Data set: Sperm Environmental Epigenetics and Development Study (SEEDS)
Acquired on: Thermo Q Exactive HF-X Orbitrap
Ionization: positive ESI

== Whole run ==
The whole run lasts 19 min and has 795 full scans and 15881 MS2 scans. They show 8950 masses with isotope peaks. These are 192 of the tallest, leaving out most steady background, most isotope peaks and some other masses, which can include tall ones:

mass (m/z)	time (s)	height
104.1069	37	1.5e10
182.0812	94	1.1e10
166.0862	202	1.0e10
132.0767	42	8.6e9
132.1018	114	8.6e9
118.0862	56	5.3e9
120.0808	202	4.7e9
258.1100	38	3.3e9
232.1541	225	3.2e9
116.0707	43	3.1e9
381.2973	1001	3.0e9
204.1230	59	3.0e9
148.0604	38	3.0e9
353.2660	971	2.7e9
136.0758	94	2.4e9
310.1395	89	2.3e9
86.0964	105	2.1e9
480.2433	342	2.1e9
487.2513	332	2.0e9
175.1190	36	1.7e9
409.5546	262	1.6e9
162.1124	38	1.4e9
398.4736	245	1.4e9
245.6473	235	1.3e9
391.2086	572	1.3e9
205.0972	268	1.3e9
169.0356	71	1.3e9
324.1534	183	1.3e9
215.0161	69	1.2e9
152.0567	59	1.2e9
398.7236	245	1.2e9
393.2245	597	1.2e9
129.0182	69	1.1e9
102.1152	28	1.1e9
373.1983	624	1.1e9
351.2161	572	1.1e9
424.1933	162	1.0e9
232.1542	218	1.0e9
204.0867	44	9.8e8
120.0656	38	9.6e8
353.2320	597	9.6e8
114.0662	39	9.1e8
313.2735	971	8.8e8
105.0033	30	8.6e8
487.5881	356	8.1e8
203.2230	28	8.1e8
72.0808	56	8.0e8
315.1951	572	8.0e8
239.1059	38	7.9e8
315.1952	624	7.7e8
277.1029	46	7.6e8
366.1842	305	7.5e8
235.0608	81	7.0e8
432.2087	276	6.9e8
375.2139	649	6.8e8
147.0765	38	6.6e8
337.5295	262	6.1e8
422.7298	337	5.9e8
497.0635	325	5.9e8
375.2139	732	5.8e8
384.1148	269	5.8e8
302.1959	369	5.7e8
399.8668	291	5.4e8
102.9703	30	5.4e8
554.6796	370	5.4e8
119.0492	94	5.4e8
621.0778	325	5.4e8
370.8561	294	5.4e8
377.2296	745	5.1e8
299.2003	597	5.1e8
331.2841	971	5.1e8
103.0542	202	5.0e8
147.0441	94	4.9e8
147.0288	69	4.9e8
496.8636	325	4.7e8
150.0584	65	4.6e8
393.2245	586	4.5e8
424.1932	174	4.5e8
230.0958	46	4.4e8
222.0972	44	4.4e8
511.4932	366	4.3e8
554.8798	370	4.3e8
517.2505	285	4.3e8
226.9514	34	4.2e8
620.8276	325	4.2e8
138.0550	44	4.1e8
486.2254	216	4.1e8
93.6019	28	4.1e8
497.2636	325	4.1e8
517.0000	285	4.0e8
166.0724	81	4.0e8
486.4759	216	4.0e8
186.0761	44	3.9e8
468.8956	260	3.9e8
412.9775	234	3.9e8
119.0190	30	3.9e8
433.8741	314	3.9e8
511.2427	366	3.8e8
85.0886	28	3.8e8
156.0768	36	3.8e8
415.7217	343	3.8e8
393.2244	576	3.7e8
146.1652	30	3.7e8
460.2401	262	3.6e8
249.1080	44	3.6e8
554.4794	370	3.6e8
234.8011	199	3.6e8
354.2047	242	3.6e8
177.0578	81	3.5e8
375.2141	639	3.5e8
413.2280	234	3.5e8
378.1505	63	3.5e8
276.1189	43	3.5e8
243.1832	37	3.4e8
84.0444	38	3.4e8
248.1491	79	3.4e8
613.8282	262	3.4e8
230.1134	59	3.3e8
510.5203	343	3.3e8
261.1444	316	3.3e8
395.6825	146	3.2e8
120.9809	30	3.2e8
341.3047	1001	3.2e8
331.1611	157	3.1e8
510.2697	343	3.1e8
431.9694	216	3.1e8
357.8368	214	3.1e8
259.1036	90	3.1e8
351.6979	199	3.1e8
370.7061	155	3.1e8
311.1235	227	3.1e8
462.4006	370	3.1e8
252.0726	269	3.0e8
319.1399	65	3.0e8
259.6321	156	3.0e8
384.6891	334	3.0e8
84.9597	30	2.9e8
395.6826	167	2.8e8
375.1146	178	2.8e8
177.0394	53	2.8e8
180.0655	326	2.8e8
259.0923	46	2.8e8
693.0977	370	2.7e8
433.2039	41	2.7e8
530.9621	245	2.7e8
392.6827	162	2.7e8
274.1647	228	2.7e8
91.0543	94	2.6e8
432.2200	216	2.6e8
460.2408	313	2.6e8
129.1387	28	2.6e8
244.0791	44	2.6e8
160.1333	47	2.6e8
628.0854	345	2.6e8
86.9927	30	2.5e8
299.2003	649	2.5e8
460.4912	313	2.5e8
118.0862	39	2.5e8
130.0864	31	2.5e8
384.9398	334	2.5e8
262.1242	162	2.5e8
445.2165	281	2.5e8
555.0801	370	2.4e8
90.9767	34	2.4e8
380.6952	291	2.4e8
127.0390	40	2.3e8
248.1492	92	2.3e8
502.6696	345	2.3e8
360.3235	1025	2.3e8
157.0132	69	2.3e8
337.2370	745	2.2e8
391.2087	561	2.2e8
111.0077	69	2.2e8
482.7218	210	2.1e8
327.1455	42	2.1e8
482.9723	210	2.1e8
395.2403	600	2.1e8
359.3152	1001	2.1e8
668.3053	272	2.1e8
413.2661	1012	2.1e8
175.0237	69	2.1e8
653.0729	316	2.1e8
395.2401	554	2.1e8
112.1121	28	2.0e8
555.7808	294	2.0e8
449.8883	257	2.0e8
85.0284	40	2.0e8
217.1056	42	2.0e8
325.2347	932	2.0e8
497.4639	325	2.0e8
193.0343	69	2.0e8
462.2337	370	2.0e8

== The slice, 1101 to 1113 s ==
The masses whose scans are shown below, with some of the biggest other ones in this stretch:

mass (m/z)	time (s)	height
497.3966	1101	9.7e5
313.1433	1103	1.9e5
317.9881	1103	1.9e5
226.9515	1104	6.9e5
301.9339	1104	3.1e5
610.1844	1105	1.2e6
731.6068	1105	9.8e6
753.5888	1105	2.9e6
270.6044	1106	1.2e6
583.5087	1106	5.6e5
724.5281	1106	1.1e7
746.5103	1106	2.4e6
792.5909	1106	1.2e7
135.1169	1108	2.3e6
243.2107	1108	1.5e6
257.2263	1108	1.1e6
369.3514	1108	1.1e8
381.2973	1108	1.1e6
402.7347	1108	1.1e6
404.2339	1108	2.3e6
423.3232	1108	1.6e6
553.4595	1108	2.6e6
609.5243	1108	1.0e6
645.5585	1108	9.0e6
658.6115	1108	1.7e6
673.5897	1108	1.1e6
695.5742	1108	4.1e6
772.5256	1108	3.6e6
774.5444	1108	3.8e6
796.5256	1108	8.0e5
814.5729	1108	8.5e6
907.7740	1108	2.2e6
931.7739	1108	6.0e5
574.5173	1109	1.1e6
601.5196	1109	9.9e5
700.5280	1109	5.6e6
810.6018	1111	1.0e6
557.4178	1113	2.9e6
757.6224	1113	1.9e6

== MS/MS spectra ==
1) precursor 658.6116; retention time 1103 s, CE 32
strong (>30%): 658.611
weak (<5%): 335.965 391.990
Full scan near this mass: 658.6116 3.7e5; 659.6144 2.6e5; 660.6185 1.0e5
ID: Ion formula C41H81NNaO3+; adduct and structure open. This ion alone may not settle the call.

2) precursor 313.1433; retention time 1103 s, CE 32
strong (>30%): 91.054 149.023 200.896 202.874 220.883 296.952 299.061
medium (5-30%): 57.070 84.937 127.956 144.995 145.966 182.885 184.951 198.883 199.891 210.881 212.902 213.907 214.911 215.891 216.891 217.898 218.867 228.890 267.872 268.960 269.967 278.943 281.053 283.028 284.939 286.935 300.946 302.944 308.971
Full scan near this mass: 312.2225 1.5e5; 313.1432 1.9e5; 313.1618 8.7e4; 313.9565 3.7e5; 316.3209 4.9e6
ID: Fragments with one fitting formula: 91.054 C7H7+, 57.070 C4H9+. Possible markers: 91.054 (benzyl or tropylium).

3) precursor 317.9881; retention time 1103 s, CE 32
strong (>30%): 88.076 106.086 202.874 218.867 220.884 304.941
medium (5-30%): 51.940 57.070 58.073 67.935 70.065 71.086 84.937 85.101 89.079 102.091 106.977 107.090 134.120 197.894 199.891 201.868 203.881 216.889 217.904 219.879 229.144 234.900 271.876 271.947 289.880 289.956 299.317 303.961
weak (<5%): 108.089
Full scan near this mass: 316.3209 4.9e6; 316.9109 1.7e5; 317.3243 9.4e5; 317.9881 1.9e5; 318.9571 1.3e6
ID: Reads as inorganic or metal-containing ion. (p = 0.80) The spectrum may be mixed.

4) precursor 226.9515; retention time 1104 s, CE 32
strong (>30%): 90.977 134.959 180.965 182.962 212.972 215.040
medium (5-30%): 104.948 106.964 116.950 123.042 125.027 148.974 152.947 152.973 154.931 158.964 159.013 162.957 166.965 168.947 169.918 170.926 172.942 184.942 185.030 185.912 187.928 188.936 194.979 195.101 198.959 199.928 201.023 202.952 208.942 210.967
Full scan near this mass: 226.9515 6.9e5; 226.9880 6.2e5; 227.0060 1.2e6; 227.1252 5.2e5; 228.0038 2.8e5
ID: Reads as salt cluster ion. (p = 0.80) The spectrum may be mixed.

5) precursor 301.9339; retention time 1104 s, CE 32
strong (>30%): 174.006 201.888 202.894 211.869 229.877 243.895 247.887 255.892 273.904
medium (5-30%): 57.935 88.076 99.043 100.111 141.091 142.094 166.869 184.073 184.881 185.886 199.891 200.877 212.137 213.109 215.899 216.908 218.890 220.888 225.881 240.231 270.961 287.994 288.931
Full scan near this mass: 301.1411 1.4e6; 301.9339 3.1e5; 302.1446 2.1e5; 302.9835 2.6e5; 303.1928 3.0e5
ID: Reads as inorganic or metal-containing ion. (p = 0.80) The spectrum may be mixed.

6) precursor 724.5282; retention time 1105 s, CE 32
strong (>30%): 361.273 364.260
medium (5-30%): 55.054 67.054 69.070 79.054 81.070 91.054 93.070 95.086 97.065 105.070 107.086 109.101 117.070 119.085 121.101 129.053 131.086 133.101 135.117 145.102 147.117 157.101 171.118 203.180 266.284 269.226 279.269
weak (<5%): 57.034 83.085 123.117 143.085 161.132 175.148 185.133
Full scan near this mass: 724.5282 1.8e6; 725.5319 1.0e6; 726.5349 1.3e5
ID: Ion formula C41H75NO7P+; adduct and structure open. (p = 1.00). Likely class: Glycerophospholipids.
Fragment ions:
364.260 = C18H39NO4P+
361.273 = C23H37O3+
279.269 = C19H35O+
269.226 = C20H29+
266.284 = C18H36N+
203.180 = C15H23+
157.101 = C12H13+
147.117 = C11H15+
145.102 = C11H13+
135.117 = C10H15+
133.101 = C10H13+
131.086 = C10H11+
121.101 = C9H13+
119.085 = C9H11+
117.070 = C9H9+
109.101 = C8H13+
107.086 = C8H11+
105.070 = C8H9+
97.065 = C6H9O+
95.086 = C7H11+
93.070 = C7H9+
91.054 = C7H7+
83.085 = C6H11+
81.070 = C6H9+
79.054 = C6H7+
69.070 = C5H9+
67.054 = C5H7+
55.054 = C4H7+

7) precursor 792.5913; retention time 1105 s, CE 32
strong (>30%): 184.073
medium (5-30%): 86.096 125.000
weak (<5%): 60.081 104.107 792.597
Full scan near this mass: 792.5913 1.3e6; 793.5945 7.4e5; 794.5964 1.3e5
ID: ether phosphatidylcholine; PC O-38:6; C46H82NO7P; [M+H]+.
Fragment ions:
792.597 = C46H83NO7P+ precursor
184.073 = C5H15NO4P+
125.000 = C2H6O4P+
86.096 = C5H12N+

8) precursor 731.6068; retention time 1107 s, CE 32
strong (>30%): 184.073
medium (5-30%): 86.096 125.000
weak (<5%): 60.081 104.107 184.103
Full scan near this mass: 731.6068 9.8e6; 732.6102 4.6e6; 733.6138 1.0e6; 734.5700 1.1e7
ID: Level 3: SM 36:1;O2 | C41H83N2O6P | [M+H]+. Sum composition; the individual chains are not resolved.
Fragment ions:
184.073 = C5H15NO4P+
125.000 = C2H6O4P+
86.096 = C5H12N+

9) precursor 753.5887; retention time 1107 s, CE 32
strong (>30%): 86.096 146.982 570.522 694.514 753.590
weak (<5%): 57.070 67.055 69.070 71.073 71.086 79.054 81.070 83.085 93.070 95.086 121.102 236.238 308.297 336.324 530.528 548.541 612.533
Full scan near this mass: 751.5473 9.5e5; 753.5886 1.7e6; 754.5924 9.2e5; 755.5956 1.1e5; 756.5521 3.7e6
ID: Elutes with scan 8, and together they fit one molecule, C41H83N2O6P, as [M+H]+ there and [M+Na]+ here. That would make the ion C41H83N2NaO6P+.
Fragment ions:
753.590 = C41H83N2NaO6P+ precursor
694.514 = C38H74NNaO6P+ (loss of C3H9N)
570.522 = C36H69NNaO2+
146.982 = C2H5NaO4P+
86.096 = C5H12N+

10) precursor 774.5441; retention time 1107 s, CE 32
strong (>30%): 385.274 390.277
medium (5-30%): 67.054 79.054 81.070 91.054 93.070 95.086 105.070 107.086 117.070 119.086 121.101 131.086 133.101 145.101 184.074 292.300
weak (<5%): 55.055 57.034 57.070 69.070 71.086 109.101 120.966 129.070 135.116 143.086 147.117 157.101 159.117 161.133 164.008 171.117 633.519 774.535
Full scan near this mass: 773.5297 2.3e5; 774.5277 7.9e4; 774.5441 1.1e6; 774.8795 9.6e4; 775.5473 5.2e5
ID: Tentative: PE O-40:8 (C45H76NO7P, [M+H]+). Class: ether phosphatidylethanolamine.
Fragment ions:
774.535 = C45H77NO7P+ precursor
390.277 = C20H41NO4P+
385.274 = C25H37O3+
292.300 = C20H38N+
184.074 = C5H15NO4P+
171.117 = C13H15+
161.133 = C12H17+
159.117 = C12H15+
157.101 = C12H13+
147.117 = C11H15+
145.101 = C11H13+
143.086 = C11H11+
135.116 = C10H15+
133.101 = C10H13+
131.086 = C10H11+
129.070 = C10H9+
121.101 = C9H13+
119.086 = C9H11+
117.070 = C9H9+
109.101 = C8H13+
107.086 = C8H11+
105.070 = C8H9+
95.086 = C7H11+
93.070 = C7H9+
91.054 = C7H7+

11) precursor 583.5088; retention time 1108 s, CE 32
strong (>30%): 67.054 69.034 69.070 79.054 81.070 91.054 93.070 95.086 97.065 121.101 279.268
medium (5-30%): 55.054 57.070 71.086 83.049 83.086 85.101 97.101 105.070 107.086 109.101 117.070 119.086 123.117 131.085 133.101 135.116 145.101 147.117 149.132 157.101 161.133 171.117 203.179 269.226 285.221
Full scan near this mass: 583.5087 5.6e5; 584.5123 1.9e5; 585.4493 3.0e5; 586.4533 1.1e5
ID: Tentative composition C39H67O3+.
Fragment ions:
285.221 = C20H29O+
279.268 = C19H35O+
269.226 = C20H29+
203.179 = C15H23+
171.117 = C13H15+
161.133 = C12H17+
157.101 = C12H13+
149.132 = C11H17+
147.117 = C11H15+
145.101 = C11H13+
135.116 = C10H15+
133.101 = C10H13+
131.085 = C10H11+
123.117 = C9H15+
121.101 = C9H13+
119.086 = C9H11+
117.070 = C9H9+
109.101 = C8H13+
107.086 = C8H11+
105.070 = C8H9+
97.101 = C7H13+
97.065 = C6H9O+
95.086 = C7H11+
93.070 = C7H9+
91.054 = C7H7+
85.101 = C6H13+
83.086 = C6H11+
83.049 = C5H7O+
81.070 = C6H9+
79.054 = C6H7+
71.086 = C5H11+
69.070 = C5H9+
69.034 = C4H5O+
67.054 = C5H7+
57.070 = C4H9+
55.054 = C4H7+

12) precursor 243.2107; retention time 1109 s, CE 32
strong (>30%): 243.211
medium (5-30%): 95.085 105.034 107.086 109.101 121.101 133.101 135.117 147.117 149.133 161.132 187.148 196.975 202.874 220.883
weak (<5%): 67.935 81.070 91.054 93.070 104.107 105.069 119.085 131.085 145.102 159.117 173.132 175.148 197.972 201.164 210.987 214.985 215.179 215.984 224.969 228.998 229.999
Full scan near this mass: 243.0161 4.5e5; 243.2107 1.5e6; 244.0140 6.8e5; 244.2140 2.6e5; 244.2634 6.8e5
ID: Ion formula C18H27+; adduct and structure open. (p = 0.98).
Fragment ions:
243.211 = C18H27+ precursor
215.179 = C16H23+ (loss of C2H4)
201.164 = C15H21+ (loss of C3H6)
187.148 = C14H19+ (loss of C4H8)
175.148 = C13H19+ (loss of C5H8)
173.132 = C13H17+ (loss of C5H10)
161.132 = C12H17+ (loss of C6H10)
159.117 = C12H15+ (loss of C6H12)
149.133 = C11H17+ (loss of C7H10)
147.117 = C11H15+ (loss of C7H12)
145.102 = C11H13+ (loss of C7H14)
135.117 = C10H15+
133.101 = C10H13+
131.085 = C10H11+
121.101 = C9H13+
119.085 = C9H11+
109.101 = C8H13+
107.086 = C8H11+
105.069 = C8H9+
95.085 = C7H11+
93.070 = C7H9+
91.054 = C7H7+
81.070 = C6H9+

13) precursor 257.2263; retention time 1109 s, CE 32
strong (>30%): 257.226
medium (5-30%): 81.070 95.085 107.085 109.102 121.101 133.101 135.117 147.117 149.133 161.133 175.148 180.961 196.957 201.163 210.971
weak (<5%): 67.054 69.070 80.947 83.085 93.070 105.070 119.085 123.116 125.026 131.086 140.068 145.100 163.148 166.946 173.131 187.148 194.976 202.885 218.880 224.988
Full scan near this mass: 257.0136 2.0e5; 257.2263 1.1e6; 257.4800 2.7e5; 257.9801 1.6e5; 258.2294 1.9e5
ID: Ion formula C19H29+; adduct and structure open. (p = 1.00).
Structure candidates, most likely first:
Androstane-3,17-diol, CC12CCC3C(CCC4CC(O)CCC43C)C1CCC2O as [M+H-2H2O]+: 10%
CC12CCCC1C1CC=C3CC(O)CCC3(C)C1CC2 as [M+H-H2O]+: 9%
CC12CCCC=C1CCC1C2CCC2(C)C(O)CCC12 as [M+H-H2O]+: 9%
not listed: 72%
Fragment ions:
257.226 = C19H29+ precursor
201.163 = C15H21+ (loss of C4H8)
187.148 = C14H19+ (loss of C5H10)
175.148 = C13H19+ (loss of C6H10)
163.148 = C12H19+ (loss of C7H10)
161.133 = C12H17+ (loss of C7H12)
149.133 = C11H17+
147.117 = C11H15+
135.117 = C10H15+
133.101 = C10H13+
131.086 = C10H11+
123.116 = C9H15+
121.101 = C9H13+
119.085 = C9H11+
109.102 = C8H13+
107.085 = C8H11+
105.070 = C8H9+
95.085 = C7H11+
93.070 = C7H9+
83.085 = C6H11+
81.070 = C6H9+
69.070 = C5H9+
67.054 = C5H7+

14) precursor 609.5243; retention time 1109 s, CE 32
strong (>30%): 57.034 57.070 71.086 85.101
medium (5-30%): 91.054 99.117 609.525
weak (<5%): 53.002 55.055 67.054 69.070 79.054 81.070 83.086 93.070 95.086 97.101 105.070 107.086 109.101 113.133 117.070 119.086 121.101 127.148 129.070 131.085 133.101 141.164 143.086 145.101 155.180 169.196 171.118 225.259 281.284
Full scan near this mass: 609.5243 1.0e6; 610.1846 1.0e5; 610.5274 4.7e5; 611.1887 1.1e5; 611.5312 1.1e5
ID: Formula only (level 4): ion C41H69O3+; adduct uncertain.
Fragment ions:
609.525 = C41H69O3+ precursor
113.133 = C8H17+
99.117 = C7H15+
95.086 = C7H11+
93.070 = C7H9+
91.054 = C7H7+
85.101 = C6H13+
81.070 = C6H9+
79.054 = C6H7+
71.086 = C5H11+
57.070 = C4H9+
57.034 = C3H5O+

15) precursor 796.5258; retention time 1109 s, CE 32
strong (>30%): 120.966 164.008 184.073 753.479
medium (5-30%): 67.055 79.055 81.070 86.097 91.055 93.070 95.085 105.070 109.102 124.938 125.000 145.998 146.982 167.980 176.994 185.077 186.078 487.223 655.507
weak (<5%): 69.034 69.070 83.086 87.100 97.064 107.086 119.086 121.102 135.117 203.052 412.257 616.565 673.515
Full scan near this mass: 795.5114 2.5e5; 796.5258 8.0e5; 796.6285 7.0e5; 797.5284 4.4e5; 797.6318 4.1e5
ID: Comes out with scan 10, and together they fit one molecule, C45H76NO7P, as [M+H]+ there and [M+Na]+ here. The ion is then C45H76NNaO7P+.
Fragment ions:
164.008 = C2H8NNaO4P+
146.982 = C2H5NaO4P+
145.998 = C2H6NNaO3P+
119.086 = C9H11+
109.102 = C8H13+
107.086 = C8H11+
105.070 = C8H9+
95.085 = C7H11+
93.070 = C7H9+
91.055 = C7H7+
86.097 = C5H12N+
83.086 = C6H11+
81.070 = C6H9+
79.055 = C6H7+
69.070 = C5H9+
69.034 = C4H5O+
67.055 = C5H7+

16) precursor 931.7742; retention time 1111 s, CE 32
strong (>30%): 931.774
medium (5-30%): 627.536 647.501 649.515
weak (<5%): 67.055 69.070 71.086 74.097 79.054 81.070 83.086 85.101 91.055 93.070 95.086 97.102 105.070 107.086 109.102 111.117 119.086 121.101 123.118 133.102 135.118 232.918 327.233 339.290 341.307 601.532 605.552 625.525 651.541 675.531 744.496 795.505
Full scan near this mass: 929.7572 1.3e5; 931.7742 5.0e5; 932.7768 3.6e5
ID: Tentative composition C59H104NaO6+.
Fragment ions:
931.774 = C59H104NaO6+ precursor
675.531 = C43H72NaO4+
649.515 = C41H70NaO4+
647.501 = C41H68NaO4+
627.536 = C41H71O4+
605.552 = C39H73O4+
339.290 = C21H39O3+
327.233 = C22H31O2+
135.118 = C10H15+
123.118 = C9H15+
121.101 = C9H13+
119.086 = C9H11+
111.117 = C8H15+
109.102 = C8H13+
107.086 = C8H11+
105.070 = C8H9+
97.102 = C7H13+
95.086 = C7H11+
93.070 = C7H9+
91.055 = C7H7+
85.101 = C6H13+
83.086 = C6H11+
81.070 = C6H9+
79.054 = C6H7+
71.086 = C5H11+
69.070 = C5H9+
67.055 = C5H7+

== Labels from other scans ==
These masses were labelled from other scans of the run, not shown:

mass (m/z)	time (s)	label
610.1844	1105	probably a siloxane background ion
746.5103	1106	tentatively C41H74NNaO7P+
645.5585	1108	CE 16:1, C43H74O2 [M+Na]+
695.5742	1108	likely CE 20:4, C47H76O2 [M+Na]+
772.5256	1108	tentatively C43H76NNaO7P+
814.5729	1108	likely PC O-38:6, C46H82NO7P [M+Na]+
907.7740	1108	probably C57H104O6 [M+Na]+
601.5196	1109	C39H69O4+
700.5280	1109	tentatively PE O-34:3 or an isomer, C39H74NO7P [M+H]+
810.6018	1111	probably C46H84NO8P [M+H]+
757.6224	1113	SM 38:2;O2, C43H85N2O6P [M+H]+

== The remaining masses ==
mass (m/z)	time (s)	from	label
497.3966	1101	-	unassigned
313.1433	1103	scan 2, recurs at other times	unassigned (perhaps background, or a peak's tail)
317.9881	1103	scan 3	probably an inorganic or metal-containing ion
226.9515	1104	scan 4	probably a salt cluster ion
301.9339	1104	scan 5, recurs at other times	probably an inorganic or metal-containing ion (perhaps background, or a peak's tail)
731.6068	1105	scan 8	SM 36:1;O2, C41H83N2O6P [M+H]+
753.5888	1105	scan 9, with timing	probably [M+Na]+ of the molecule that gives 731.6068 (SM 36:1;O2)
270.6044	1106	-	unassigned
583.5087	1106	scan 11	tentatively C39H67O3+
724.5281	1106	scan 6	C41H75NO7P+
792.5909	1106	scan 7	PC O-38:6, C46H82NO7P [M+H]+
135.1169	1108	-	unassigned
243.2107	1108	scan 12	C18H27+
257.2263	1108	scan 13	C19H29+
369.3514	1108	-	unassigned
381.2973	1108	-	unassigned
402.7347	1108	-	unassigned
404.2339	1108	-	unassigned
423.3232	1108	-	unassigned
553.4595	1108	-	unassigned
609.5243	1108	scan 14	C41H69O3+
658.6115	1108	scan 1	probably C41H81NNaO3+
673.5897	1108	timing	probably [M+H]+ of the molecule that gives 695.5742 (likely CE 20:4)
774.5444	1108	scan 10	tentatively PE O-40:8 or an isomer, C45H76NO7P [M+H]+
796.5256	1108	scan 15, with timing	probably [M+Na]+ of the molecule that gives 774.5444 (tentatively PE O-40:8 or an isomer)
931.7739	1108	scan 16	tentatively C59H104NaO6+
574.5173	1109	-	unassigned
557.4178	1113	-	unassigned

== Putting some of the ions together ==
- At 1105 s, 2 masses probably come from one molecule, SM 36:1;O2 (C41H83N2O6P): 731.6068 [M+H]+ and 753.5888 [M+Na]+.
- At 1108 s, 2 masses probably come from one molecule, likely CE 20:4 (C47H76O2): 695.5742 [M+Na]+ and 673.5897 [M+H]+.
- At 1108 s, 2 masses probably come from one molecule, tentatively PE O-40:8 or an isomer (C45H76NO7P): 774.5444 [M+H]+ and 796.5256 [M+Na]+.